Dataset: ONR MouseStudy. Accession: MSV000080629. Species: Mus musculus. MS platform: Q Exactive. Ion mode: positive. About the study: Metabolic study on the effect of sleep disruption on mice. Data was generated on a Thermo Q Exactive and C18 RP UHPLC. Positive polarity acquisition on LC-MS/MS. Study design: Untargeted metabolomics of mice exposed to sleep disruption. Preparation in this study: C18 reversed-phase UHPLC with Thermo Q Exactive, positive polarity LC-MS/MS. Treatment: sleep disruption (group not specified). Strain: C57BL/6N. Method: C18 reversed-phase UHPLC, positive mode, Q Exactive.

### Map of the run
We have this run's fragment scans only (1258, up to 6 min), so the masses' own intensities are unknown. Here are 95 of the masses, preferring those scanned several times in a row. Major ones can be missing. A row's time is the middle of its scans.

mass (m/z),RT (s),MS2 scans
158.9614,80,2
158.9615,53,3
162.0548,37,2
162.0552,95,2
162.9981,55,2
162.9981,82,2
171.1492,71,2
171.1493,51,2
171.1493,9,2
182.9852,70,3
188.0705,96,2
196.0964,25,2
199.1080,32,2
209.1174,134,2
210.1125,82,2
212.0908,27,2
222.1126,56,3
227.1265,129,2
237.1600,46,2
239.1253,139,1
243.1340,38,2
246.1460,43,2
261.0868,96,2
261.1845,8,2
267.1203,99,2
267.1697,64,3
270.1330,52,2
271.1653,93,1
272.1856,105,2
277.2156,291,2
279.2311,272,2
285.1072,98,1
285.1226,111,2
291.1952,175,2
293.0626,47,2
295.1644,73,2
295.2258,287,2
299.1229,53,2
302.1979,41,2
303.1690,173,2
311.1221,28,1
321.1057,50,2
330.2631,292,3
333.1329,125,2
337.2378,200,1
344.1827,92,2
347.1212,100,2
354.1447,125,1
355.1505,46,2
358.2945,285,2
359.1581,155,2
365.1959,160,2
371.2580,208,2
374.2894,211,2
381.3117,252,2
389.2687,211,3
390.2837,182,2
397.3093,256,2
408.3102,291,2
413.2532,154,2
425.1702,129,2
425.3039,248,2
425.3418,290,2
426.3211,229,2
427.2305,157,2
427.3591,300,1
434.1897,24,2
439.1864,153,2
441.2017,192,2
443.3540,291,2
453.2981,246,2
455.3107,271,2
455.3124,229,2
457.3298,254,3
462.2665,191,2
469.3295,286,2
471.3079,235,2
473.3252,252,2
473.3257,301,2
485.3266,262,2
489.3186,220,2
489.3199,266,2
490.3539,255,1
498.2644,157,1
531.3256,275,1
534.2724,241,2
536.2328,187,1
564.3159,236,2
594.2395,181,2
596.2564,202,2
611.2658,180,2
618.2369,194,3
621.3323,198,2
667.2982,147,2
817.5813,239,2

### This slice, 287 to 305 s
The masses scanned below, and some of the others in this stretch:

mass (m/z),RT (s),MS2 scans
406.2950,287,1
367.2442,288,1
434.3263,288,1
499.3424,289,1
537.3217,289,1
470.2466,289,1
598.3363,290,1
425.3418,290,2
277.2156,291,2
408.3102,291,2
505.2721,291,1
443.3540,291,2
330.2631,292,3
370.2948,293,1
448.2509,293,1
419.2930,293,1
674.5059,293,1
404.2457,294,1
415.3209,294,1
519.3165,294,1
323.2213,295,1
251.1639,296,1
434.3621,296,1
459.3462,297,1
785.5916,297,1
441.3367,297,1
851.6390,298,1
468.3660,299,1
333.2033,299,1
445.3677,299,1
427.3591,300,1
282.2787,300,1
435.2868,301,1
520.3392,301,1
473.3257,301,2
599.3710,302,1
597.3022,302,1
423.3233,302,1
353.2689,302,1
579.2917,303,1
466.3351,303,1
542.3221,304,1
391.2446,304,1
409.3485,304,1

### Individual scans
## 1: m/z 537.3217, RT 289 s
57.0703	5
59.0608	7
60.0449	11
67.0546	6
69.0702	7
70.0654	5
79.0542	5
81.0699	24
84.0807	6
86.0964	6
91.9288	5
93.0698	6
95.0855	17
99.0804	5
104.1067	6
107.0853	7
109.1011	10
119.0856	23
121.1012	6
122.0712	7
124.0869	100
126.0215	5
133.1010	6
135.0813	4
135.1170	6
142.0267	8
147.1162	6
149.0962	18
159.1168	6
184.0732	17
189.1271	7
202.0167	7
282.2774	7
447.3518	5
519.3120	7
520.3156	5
Small ions: 159.1168 C12H15+, 147.1162 C11H15+, 135.1170 C10H15+, 133.1010 C10H13+, 119.0856 C9H11+, 109.1011 C8H13+, 107.0853 C8H11+, 104.1067 C5H14NO+, 95.0855 C7H11+, 93.0698 C7H9+, 86.0964 C5H12N+, 84.0807 C5H10N+, 81.0699 C6H9+, 70.0654 C4H8N+, 69.0702 C5H9+, 67.0546 C5H7+, 60.0449 C2H6NO+, 59.0608 C2H7N2+. Tentative formulas, best first: C34H41N4O2+, score 0.10.

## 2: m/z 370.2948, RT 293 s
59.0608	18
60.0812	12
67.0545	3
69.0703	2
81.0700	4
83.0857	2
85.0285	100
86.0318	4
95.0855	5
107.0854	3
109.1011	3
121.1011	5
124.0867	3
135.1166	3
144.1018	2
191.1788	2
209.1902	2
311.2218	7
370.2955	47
Lipid: CAR 14:1 (C21H39NO4, [M+H]+).
Assigned peaks: 60.0812 C3H10N+ | 85.0285 C4H5O2+ | 95.0855 C7H11+ | 311.2218 C18H31O4+ (C3H9N lost) | 370.2955 C21H40NO4+ (precursor)

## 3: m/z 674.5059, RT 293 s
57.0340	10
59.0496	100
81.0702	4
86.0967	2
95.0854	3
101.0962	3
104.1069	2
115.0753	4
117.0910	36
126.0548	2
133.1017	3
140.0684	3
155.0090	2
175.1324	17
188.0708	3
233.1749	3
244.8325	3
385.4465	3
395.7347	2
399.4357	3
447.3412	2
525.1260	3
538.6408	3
[M+NH4]+ of C33H68O12: PPG (11), CC(O)COC(C)COC(C)COC(C)COC(C)COC(C)COC(C)COC(C)COC(C)COC(C)COC(C)CO. (p = 0.93).
Assigned peaks: 57.0340 C3H5O+ | 59.0496 C3H7O+ | 81.0702 C6H9+ | 117.0910 C6H13O2+ | 175.1324 C9H19O3+
Chance of each structure for C33H68O12 [M+NH4]+: PPG (11), CC(O)COC(C)COC(C)COC(C)COC(C)COC(C)COC(C)COC(C)COC(C)COC(C)COC(C)CO 93% | something else 7%

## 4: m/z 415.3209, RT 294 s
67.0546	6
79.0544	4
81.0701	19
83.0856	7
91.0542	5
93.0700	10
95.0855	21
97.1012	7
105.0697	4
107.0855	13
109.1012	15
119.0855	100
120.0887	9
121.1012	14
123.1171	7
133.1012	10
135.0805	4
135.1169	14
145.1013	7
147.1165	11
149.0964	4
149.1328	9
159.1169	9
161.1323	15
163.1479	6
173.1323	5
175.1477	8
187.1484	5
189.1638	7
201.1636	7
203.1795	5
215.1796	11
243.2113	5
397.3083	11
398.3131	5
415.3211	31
The ion is C27H43O3+. (p = 1.00).
Assigned peaks: 67.0546 C5H7+ | 79.0544 C6H7+ | 81.0701 C6H9+ | 83.0856 C6H11+ | 91.0542 C7H7+ | 93.0700 C7H9+ | 95.0855 C7H11+ | 97.1012 C7H13+ | 105.0697 C8H9+ | 107.0855 C8H11+ | 109.1012 C8H13+ | 119.0855 C9H11+ | 123.1171 C9H15+ | 133.1012 C10H13+ | 135.0805 C9H11O+ | 135.1169 C10H15+ | 145.1013 C11H13+ | 147.1165 C11H15+ | 149.0964 C10H13O+ | 149.1328 C11H17+ | 159.1169 C12H15+ | 161.1323 C12H17+ | 163.1479 C12H19+ | 173.1323 C13H17+ | 175.1477 C13H19+ | 187.1484 C14H19+ | 189.1638 C14H21+ | 201.1636 C15H21+ | 203.1795 C15H23+ | 215.1796 C16H23+ | 243.2113 C18H27+ (C9H16O3 lost) | 397.3083 C27H41O2+ (H2O lost) | 415.3211 C27H43O3+ (precursor)

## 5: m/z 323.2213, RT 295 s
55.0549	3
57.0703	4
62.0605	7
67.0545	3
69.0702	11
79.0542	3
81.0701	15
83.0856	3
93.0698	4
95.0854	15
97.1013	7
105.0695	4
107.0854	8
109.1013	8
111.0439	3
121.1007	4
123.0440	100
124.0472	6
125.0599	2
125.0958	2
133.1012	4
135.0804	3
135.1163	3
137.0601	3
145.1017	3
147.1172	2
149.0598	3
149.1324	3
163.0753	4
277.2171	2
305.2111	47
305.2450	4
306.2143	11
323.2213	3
The ion is C19H31O4+. (p = 1.00).
Assigned peaks: 57.0703 C4H9+ | 69.0702 C5H9+ | 81.0701 C6H9+ | 95.0854 C7H11+ | 97.1013 C7H13+ | 107.0854 C8H11+ | 109.1013 C8H13+ | 123.0440 C7H7O2+ | 305.2111 C19H29O3+ (H2O lost) | 323.2213 C19H31O4+ (precursor)

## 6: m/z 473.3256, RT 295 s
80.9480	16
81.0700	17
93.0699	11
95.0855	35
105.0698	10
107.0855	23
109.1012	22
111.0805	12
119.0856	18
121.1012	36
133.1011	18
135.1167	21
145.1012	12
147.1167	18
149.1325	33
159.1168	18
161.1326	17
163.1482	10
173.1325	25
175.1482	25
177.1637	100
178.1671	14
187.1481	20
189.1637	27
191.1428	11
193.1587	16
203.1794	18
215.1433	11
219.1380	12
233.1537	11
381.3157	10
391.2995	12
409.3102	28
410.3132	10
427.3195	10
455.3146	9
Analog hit: Platanic acid | CC(=O)C1CCC2(C(=O)O)CCC3(C)C(CCC4C5(C)CCC(O)C(C)(C)C5CCC43C)C12 | [M+H]+ | delta +13.9793 | +O -H2. That gives C29H44O5 ([M+H]+). Probably CH2 oxidized to a carbonyl; the site is not known. The link is tentative.
Assigned peaks: 81.0700 C6H9+ | 93.0699 C7H9+ | 95.0855 C7H11+ | 105.0698 C8H9+ | 107.0855 C8H11+ | 109.1012 C8H13+ | 119.0856 C9H11+ | 133.1011 C10H13+ | 135.1167 C10H15+ | 145.1012 C11H13+ | 147.1167 C11H15+ | 149.1325 C11H17+ | 159.1168 C12H15+ | 161.1326 C12H17+ | 163.1482 C12H19+ | 173.1325 C13H17+ | 175.1482 C13H19+ | 177.1637 C13H21+ | 187.1481 C14H19+ | 189.1637 C14H21+ | 191.1428 C13H19O+ | 203.1794 C15H23+ | 215.1433 C15H19O+ | 219.1380 C14H19O2+ | 233.1537 C15H21O2+ | 391.2995 C28H39O+ | 409.3102 C28H41O2+ (CH2O2 + H2O lost) | 427.3195 C28H43O3+ (CH2O2 lost) | 455.3146 C29H43O4+ (H2O lost)

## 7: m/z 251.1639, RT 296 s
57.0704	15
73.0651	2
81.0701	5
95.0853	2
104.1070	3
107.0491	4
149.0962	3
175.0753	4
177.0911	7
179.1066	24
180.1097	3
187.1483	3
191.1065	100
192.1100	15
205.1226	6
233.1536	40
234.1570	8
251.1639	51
The ion is C15H23O3+. (p = 1.00).
Assigned peaks: 57.0704 C4H9+ (C11H14O3 lost) | 81.0701 C6H9+ (C9H14O3 lost) | 177.0911 C11H13O2+ (C4H10O lost) | 179.1066 C11H15O2+ (C4H8O lost) | 191.1065 C12H15O2+ (C3H8O lost) | 205.1226 C13H17O2+ (C2H6O lost) | 233.1536 C15H21O2+ (H2O lost) | 251.1639 C15H23O3+ (precursor)

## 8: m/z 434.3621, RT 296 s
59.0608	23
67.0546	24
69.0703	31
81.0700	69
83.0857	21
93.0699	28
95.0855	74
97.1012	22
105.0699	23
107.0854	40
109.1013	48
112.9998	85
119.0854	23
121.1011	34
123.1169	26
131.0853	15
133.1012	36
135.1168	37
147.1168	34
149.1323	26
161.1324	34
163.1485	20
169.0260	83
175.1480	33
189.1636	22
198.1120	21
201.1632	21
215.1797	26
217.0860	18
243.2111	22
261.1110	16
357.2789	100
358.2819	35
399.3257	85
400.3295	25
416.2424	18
The ion is C27H48NO3+. (p = 0.99).
Assigned peaks: 67.0546 C5H7+ | 69.0703 C5H9+ | 81.0700 C6H9+ | 83.0857 C6H11+ | 93.0699 C7H9+ | 95.0855 C7H11+ | 97.1012 C7H13+ | 105.0699 C8H9+ | 107.0854 C8H11+ | 109.1013 C8H13+ | 119.0854 C9H11+ | 123.1169 C9H15+ | 131.0853 C10H11+ | 133.1012 C10H13+ | 135.1168 C10H15+ | 147.1168 C11H15+ | 149.1323 C11H17+ | 161.1324 C12H17+ | 163.1485 C12H19+ | 175.1480 C13H19+ | 189.1636 C14H21+ | 198.1120 C10H16NO3+ | 201.1632 C15H21+ | 215.1797 C16H23+ | 243.2111 C18H27+ (C9H21NO3 lost) | 357.2789 C24H37O2+ | 399.3257 C27H43O2+ (H2O + NH3 lost)

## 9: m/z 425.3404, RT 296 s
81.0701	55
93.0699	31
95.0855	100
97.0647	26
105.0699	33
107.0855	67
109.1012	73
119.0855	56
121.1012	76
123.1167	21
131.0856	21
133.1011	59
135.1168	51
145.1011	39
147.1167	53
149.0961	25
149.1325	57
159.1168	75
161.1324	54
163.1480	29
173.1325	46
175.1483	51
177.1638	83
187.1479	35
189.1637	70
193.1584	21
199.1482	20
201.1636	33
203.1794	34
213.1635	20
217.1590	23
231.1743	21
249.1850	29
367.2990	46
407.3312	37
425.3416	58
The ion is C29H45O2+. (p = 1.00).
Assigned peaks: 81.0701 C6H9+ | 93.0699 C7H9+ | 95.0855 C7H11+ | 97.0647 C6H9O+ | 105.0699 C8H9+ | 107.0855 C8H11+ | 109.1012 C8H13+ | 119.0855 C9H11+ | 123.1167 C9H15+ | 131.0856 C10H11+ | 133.1011 C10H13+ | 135.1168 C10H15+ | 145.1011 C11H13+ | 147.1167 C11H15+ | 149.0961 C10H13O+ | 149.1325 C11H17+ | 159.1168 C12H15+ | 161.1324 C12H17+ | 163.1480 C12H19+ | 173.1325 C13H17+ | 175.1483 C13H19+ | 177.1638 C13H21+ | 187.1479 C14H19+ | 189.1637 C14H21+ | 193.1584 C13H21O+ | 199.1482 C15H19+ | 201.1636 C15H21+ | 203.1794 C15H23+ | 213.1635 C16H21+ | 217.1590 C15H21O+ | 231.1743 C16H23O+ (C13H22O lost) | 249.1850 C16H25O2+ (C13H20 lost) | 367.2990 C26H39O+ (C3H6O lost) | 407.3312 C29H43O+ (H2O lost) | 425.3416 C29H45O2+ (precursor)

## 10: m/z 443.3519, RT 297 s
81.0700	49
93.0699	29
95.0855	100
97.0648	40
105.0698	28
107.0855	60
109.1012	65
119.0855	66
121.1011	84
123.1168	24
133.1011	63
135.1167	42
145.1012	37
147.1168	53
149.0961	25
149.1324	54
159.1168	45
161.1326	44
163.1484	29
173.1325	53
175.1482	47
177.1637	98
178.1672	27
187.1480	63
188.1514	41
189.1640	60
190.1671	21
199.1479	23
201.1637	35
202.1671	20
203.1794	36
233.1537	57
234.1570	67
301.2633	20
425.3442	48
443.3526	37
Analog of Betulonic acid (C=C(C)C1CCC2(C(=O)O)CCC3(C)C(CCC4C5(C)CCC(=O)C(C)(C)C5CCC43C)C12); mass difference -12.0000, -C. Ion C29H47O3+, neutral C29H46O3. The link is tentative.
Assigned peaks: 81.0700 C6H9+ | 93.0699 C7H9+ | 95.0855 C7H11+ | 105.0698 C8H9+ | 107.0855 C8H11+ | 109.1012 C8H13+ | 119.0855 C9H11+ | 123.1168 C9H15+ | 133.1011 C10H13+ | 135.1167 C10H15+ | 145.1012 C11H13+ | 147.1168 C11H15+ | 149.1324 C11H17+ | 159.1168 C12H15+ | 161.1326 C12H17+ | 163.1484 C12H19+ | 173.1325 C13H17+ | 175.1482 C13H19+ | 177.1637 C13H21+ | 187.1480 C14H19+ | 189.1640 C14H21+ | 201.1637 C15H21+ | 203.1794 C15H23+ | 233.1537 C15H21O2+ | 443.3526 C29H47O3+ (precursor)

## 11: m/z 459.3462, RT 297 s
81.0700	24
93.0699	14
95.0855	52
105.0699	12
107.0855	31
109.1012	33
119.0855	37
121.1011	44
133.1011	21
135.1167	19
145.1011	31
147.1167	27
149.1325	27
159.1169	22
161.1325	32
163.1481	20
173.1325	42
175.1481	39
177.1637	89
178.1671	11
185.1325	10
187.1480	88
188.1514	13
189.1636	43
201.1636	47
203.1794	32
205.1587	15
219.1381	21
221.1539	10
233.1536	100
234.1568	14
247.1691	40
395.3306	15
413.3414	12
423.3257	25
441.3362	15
The ion is C29H47O4+. (p = 1.00). Likely class: Prenol lipids.
Assigned peaks: 81.0700 C6H9+ | 93.0699 C7H9+ | 95.0855 C7H11+ | 105.0699 C8H9+ | 107.0855 C8H11+ | 109.1012 C8H13+ | 119.0855 C9H11+ | 133.1011 C10H13+ | 135.1167 C10H15+ | 145.1011 C11H13+ | 147.1167 C11H15+ | 149.1325 C11H17+ | 159.1169 C12H15+ | 161.1325 C12H17+ | 163.1481 C12H19+ | 173.1325 C13H17+ | 175.1481 C13H19+ | 177.1637 C13H21+ | 185.1325 C14H17+ | 187.1480 C14H19+ | 189.1636 C14H21+ | 201.1636 C15H21+ | 203.1794 C15H23+ | 205.1587 C14H21O+ | 219.1381 C14H19O2+ | 221.1539 C14H21O2+ | 233.1536 C15H21O2+ | 247.1691 C16H23O2+ | 395.3306 C28H43O+ (CH2O2 + H2O lost) | 413.3414 C28H45O2+ (CH2O2 lost) | 423.3257 C29H43O2+ (2 H2O lost) | 441.3362 C29H45O3+ (H2O lost)

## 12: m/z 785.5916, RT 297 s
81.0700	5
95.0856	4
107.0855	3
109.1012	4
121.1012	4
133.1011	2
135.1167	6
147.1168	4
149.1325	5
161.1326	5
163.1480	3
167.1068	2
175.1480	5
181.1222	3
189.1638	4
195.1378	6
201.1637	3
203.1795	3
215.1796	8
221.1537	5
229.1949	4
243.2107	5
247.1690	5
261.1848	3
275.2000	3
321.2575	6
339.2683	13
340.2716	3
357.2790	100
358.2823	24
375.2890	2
The ion is C48H81O8+. (p = 1.00).
Assigned peaks: 81.0700 C6H9+ | 95.0856 C7H11+ | 135.1167 C10H15+ | 147.1168 C11H15+ | 149.1325 C11H17+ | 161.1326 C12H17+ | 175.1480 C13H19+ | 195.1378 C12H19O2+ | 215.1796 C16H23+ | 221.1537 C14H21O2+ | 243.2107 C18H27+ | 247.1690 C16H23O2+ | 321.2575 C24H33+ | 339.2683 C24H35O+ | 357.2790 C24H37O2+

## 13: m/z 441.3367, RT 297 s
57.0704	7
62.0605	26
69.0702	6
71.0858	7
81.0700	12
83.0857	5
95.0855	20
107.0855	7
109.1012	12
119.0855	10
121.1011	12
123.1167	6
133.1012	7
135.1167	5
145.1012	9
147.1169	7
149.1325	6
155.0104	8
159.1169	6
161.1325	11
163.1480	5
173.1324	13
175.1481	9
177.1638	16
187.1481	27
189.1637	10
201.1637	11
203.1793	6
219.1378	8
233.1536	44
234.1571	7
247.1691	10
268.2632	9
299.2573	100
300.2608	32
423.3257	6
The ion is C29H45O3+. (p = 0.99).
Assigned peaks: 57.0704 C4H9+ | 69.0702 C5H9+ | 71.0858 C5H11+ | 81.0700 C6H9+ | 83.0857 C6H11+ | 95.0855 C7H11+ | 107.0855 C8H11+ | 109.1012 C8H13+ | 119.0855 C9H11+ | 123.1167 C9H15+ | 133.1012 C10H13+ | 135.1167 C10H15+ | 145.1012 C11H13+ | 147.1169 C11H15+ | 149.1325 C11H17+ | 159.1169 C12H15+ | 161.1325 C12H17+ | 163.1480 C12H19+ | 173.1324 C13H17+ | 175.1481 C13H19+ | 177.1638 C13H21+ | 187.1481 C14H19+ | 189.1637 C14H21+ | 201.1637 C15H21+ | 203.1793 C15H23+ | 219.1378 C14H19O2+ | 233.1536 C15H21O2+ | 247.1691 C16H23O2+ (C13H22O lost) | 299.2573 C18H35O3+ (C11H10 lost) | 423.3257 C29H43O2+ (H2O lost)

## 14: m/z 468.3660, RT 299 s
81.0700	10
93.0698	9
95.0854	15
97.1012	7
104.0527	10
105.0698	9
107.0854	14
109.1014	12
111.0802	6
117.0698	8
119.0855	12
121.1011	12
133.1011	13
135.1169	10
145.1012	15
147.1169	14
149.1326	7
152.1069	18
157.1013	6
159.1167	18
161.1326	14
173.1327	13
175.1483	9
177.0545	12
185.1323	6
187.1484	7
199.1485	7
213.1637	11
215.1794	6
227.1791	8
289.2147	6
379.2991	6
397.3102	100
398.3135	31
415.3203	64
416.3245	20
[M+NH4]+ of C27H46O5, probably trihydroxycholestanoic acid, CC(CCCC(C)C1CCC2C3C(O)CC4CC(O)CCC4(C)C3CC(O)C12C)C(=O)O. (p = 0.76).
Assigned peaks: 81.0700 C6H9+ | 93.0698 C7H9+ | 95.0854 C7H11+ | 97.1012 C7H13+ | 105.0698 C8H9+ | 107.0854 C8H11+ | 109.1014 C8H13+ | 111.0802 C7H11O+ | 117.0698 C9H9+ | 119.0855 C9H11+ | 133.1011 C10H13+ | 135.1169 C10H15+ | 145.1012 C11H13+ | 147.1169 C11H15+ | 149.1326 C11H17+ | 152.1069 C9H14NO+ | 157.1013 C12H13+ | 159.1167 C12H15+ | 161.1326 C12H17+ | 173.1327 C13H17+ | 175.1483 C13H19+ | 177.0545 C10H9O3+ | 185.1323 C14H17+ | 187.1484 C14H19+ | 199.1485 C15H19+ | 213.1637 C16H21+ | 215.1794 C16H23+ | 227.1791 C17H23+ | 379.2991 C27H39O+ | 397.3102 C27H41O2+ | 415.3203 C27H43O3+ (2 H2O + NH3 lost)
Chance of each structure for C27H46O5 [M+NH4]+: trihydroxycholestanoic acid, CC(CCCC(C)C1CCC2C3C(O)CC4CC(O)CCC4(C)C3CC(O)C12C)C(=O)O 76% | CC(CCCC(C)C1CC(O)C2C3C(O)CC4CC(O)CCC4(C)C3CCC12C)C(=O)O 3% | something else 21%

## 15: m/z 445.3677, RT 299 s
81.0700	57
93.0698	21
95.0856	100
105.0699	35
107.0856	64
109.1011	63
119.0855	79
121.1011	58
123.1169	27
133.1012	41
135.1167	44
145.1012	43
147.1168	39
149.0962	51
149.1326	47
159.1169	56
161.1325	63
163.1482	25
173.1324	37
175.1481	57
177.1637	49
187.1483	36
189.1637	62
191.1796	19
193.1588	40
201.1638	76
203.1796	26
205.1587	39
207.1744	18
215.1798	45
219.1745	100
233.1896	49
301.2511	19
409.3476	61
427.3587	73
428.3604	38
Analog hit: Allobetulin | CC1(C)CCC23CCC4(C)C(CCC5C6(C)CCC(O)C(C)(C)C6CCC54C)C2C1OC3 | [M+H]+ | delta +1.9793 | +O -CH2. That gives C29H48O3 ([M+H]+). The link is tentative.
Assigned peaks: 81.0700 C6H9+ | 93.0698 C7H9+ | 95.0856 C7H11+ | 105.0699 C8H9+ | 107.0856 C8H11+ | 109.1011 C8H13+ | 119.0855 C9H11+ | 123.1169 C9H15+ | 133.1012 C10H13+ | 135.1167 C10H15+ | 145.1012 C11H13+ | 147.1168 C11H15+ | 149.0962 C10H13O+ | 149.1326 C11H17+ | 159.1169 C12H15+ | 161.1325 C12H17+ | 163.1482 C12H19+ | 173.1324 C13H17+ | 175.1481 C13H19+ | 177.1637 C13H21+ | 187.1483 C14H19+ | 189.1637 C14H21+ | 191.1796 C14H23+ | 193.1588 C13H21O+ | 201.1638 C15H21+ | 203.1796 C15H23+ | 205.1587 C14H21O+ | 207.1744 C14H23O+ | 215.1798 C16H23+ | 219.1745 C15H23O+ | 233.1896 C16H25O+ | 409.3476 C29H45O+ (2 H2O lost) | 427.3587 C29H47O2+ (H2O lost)

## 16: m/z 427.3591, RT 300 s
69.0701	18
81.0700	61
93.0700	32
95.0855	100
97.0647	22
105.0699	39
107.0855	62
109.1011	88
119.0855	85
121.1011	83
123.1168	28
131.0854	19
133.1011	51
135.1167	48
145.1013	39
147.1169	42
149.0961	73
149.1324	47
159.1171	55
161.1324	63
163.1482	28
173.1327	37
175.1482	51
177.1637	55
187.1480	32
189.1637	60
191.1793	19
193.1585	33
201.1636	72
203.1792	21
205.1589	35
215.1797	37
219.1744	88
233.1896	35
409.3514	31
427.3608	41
Comes out with scan 15, and together they fit one molecule, C29H48O3, as [M+H]+ there and [M+H-H2O]+ here. So this ion is probably C29H47O2+.
Assigned peaks: 69.0701 C5H9+ | 81.0700 C6H9+ | 93.0700 C7H9+ | 95.0855 C7H11+ | 97.0647 C6H9O+ | 105.0699 C8H9+ | 107.0855 C8H11+ | 109.1011 C8H13+ | 119.0855 C9H11+ | 123.1168 C9H15+ | 131.0854 C10H11+ | 133.1011 C10H13+ | 135.1167 C10H15+ | 145.1013 C11H13+ | 147.1169 C11H15+ | 149.0961 C10H13O+ | 149.1324 C11H17+ | 159.1171 C12H15+ | 161.1324 C12H17+ | 163.1482 C12H19+ | 173.1327 C13H17+ | 175.1482 C13H19+ | 177.1637 C13H21+ | 187.1480 C14H19+ | 189.1637 C14H21+ | 191.1793 C14H23+ | 193.1585 C13H21O+ | 201.1636 C15H21+ | 203.1792 C15H23+ | 205.1589 C14H21O+ | 215.1797 C16H23+ | 219.1744 C15H23O+ | 233.1896 C16H25O+ (C13H22O lost) | 427.3608 C29H47O2+ (precursor)

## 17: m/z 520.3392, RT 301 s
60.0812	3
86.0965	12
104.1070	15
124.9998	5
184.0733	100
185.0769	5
Lipid: LPC 18:2 (C26H50NO7P, [M+H]+).
Assigned peaks: 86.0965 C5H12N+ | 104.1070 C5H14NO+ | 124.9998 C2H6O4P+ | 184.0733 C5H15NO4P+

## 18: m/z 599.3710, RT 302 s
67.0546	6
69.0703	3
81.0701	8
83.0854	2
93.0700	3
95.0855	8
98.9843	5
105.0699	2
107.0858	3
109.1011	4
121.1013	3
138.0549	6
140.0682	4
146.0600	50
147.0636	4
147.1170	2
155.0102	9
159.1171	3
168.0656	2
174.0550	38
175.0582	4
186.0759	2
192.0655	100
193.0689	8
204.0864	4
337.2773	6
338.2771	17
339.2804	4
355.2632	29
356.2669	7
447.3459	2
Likely formula C34H47NO7 ([M+NH4]+, ion C34H51N2O7+). (p = 0.93).
Assigned peaks: 67.0546 C5H7+ | 81.0701 C6H9+ | 95.0855 C7H11+ | 138.0549 C7H8NO2+ | 146.0600 C9H8NO+ | 174.0550 C10H8NO2+ | 192.0655 C10H10NO3+ | 355.2632 C24H35O2+
Chance of each structure for C34H47NO7 [M+NH4]+: CC(CCC(=O)O)C1CCC2C3C(O)CC4CC(OC(=O)CC5C(=O)Nc6ccccc65)CCC4(C)C3CC(O)C12C (in silico) 15% | something else 85%

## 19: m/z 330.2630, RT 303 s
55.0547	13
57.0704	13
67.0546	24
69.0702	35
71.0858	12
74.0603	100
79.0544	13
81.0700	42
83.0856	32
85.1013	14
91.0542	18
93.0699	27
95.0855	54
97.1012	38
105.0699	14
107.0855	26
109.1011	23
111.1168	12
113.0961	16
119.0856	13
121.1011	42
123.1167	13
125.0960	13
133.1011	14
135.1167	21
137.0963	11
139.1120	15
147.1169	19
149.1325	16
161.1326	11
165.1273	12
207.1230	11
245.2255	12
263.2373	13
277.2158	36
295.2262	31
The ion is C18H36NO4+. (p = 1.00).
Assigned peaks: 55.0547 C4H7+ | 57.0704 C4H9+ | 67.0546 C5H7+ | 69.0702 C5H9+ | 71.0858 C5H11+ | 79.0544 C6H7+ | 81.0700 C6H9+ | 83.0856 C6H11+ | 85.1013 C6H13+ | 91.0542 C7H7+ | 93.0699 C7H9+ | 95.0855 C7H11+ | 97.1012 C7H13+ | 105.0699 C8H9+ | 107.0855 C8H11+ | 109.1011 C8H13+ | 111.1168 C8H15+ | 113.0961 C7H13O+ | 119.0856 C9H11+ | 123.1167 C9H15+ | 125.0960 C8H13O+ | 133.1011 C10H13+ | 135.1167 C10H15+ | 137.0963 C9H13O+ | 139.1120 C9H15O+ (C9H21NO3 lost) | 147.1169 C11H15+ | 149.1325 C11H17+ | 161.1326 C12H17+ | 165.1273 C11H17O+ | 277.2158 C18H29O2+ (2 H2O + NH3 lost) | 295.2262 C18H31O3+ (H2O + NH3 lost)

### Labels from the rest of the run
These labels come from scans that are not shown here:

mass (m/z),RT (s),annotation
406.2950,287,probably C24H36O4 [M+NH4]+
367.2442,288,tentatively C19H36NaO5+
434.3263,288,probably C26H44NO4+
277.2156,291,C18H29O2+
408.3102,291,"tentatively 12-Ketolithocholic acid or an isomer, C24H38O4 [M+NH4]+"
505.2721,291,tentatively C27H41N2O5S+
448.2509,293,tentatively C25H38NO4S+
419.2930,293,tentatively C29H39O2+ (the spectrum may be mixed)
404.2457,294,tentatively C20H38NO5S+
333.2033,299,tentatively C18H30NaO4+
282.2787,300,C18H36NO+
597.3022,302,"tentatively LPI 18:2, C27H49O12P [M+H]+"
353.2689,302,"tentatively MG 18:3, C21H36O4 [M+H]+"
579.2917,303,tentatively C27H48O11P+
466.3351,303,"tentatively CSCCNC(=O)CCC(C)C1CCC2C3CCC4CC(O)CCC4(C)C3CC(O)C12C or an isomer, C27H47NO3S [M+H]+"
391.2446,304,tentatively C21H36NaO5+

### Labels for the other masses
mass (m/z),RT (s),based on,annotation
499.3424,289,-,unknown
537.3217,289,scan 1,unknown
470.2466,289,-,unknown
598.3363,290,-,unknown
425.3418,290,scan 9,C29H45O2+
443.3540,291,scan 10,C29H47O3+
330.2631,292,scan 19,C18H36NO4+
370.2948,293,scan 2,"CAR 14:1, C21H39NO4 [M+H]+"
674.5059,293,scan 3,"PPG (11), C33H68O12 [M+NH4]+, usually a lab contaminant"
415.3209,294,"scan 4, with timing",probably [M+H-2H2O]+ of the molecule that gives 468.3660 (likely trihydroxycholestanoic acid)
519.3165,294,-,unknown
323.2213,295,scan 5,C19H31O4+
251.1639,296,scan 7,C15H23O3+
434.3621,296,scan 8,C27H48NO3+
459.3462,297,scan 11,C29H47O4+
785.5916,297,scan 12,C48H81O8+
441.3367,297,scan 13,C29H45O3+
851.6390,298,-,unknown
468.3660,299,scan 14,"likely trihydroxycholestanoic acid, C27H46O5 [M+NH4]+"
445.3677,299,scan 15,probably C29H48O3 [M+H]+
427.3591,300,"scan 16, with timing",probably [M+H-H2O]+ of the molecule that gives 445.3677 (C29H48O3)
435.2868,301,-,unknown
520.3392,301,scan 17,"LPC 18:2, C26H50NO7P [M+H]+"
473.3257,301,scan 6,probably C29H44O5 [M+H]+
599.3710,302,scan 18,probably C34H47NO7 [M+NH4]+
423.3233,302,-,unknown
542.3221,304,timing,probably [M+Na]+ of the molecule that gives 520.3392 (LPC 18:2)
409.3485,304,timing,probably [M+H-2H2O]+ of the molecule that gives 445.3677 (C29H48O3)

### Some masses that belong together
- At 299 s, 2 masses probably come from one molecule, likely trihydroxycholestanoic acid (C27H46O5): 468.3660 [M+NH4]+ and 415.3209 [M+H-2H2O]+.
- At 299 s, 3 masses probably come from one molecule, C29H48O3: 445.3677 [M+H]+, 427.3591 [M+H-H2O]+ and 409.3485 [M+H-2H2O]+.
- At 301 s, 2 masses probably come from one molecule, LPC 18:2 (C26H50NO7P): 520.3392 [M+H]+ and 542.3221 [M+Na]+.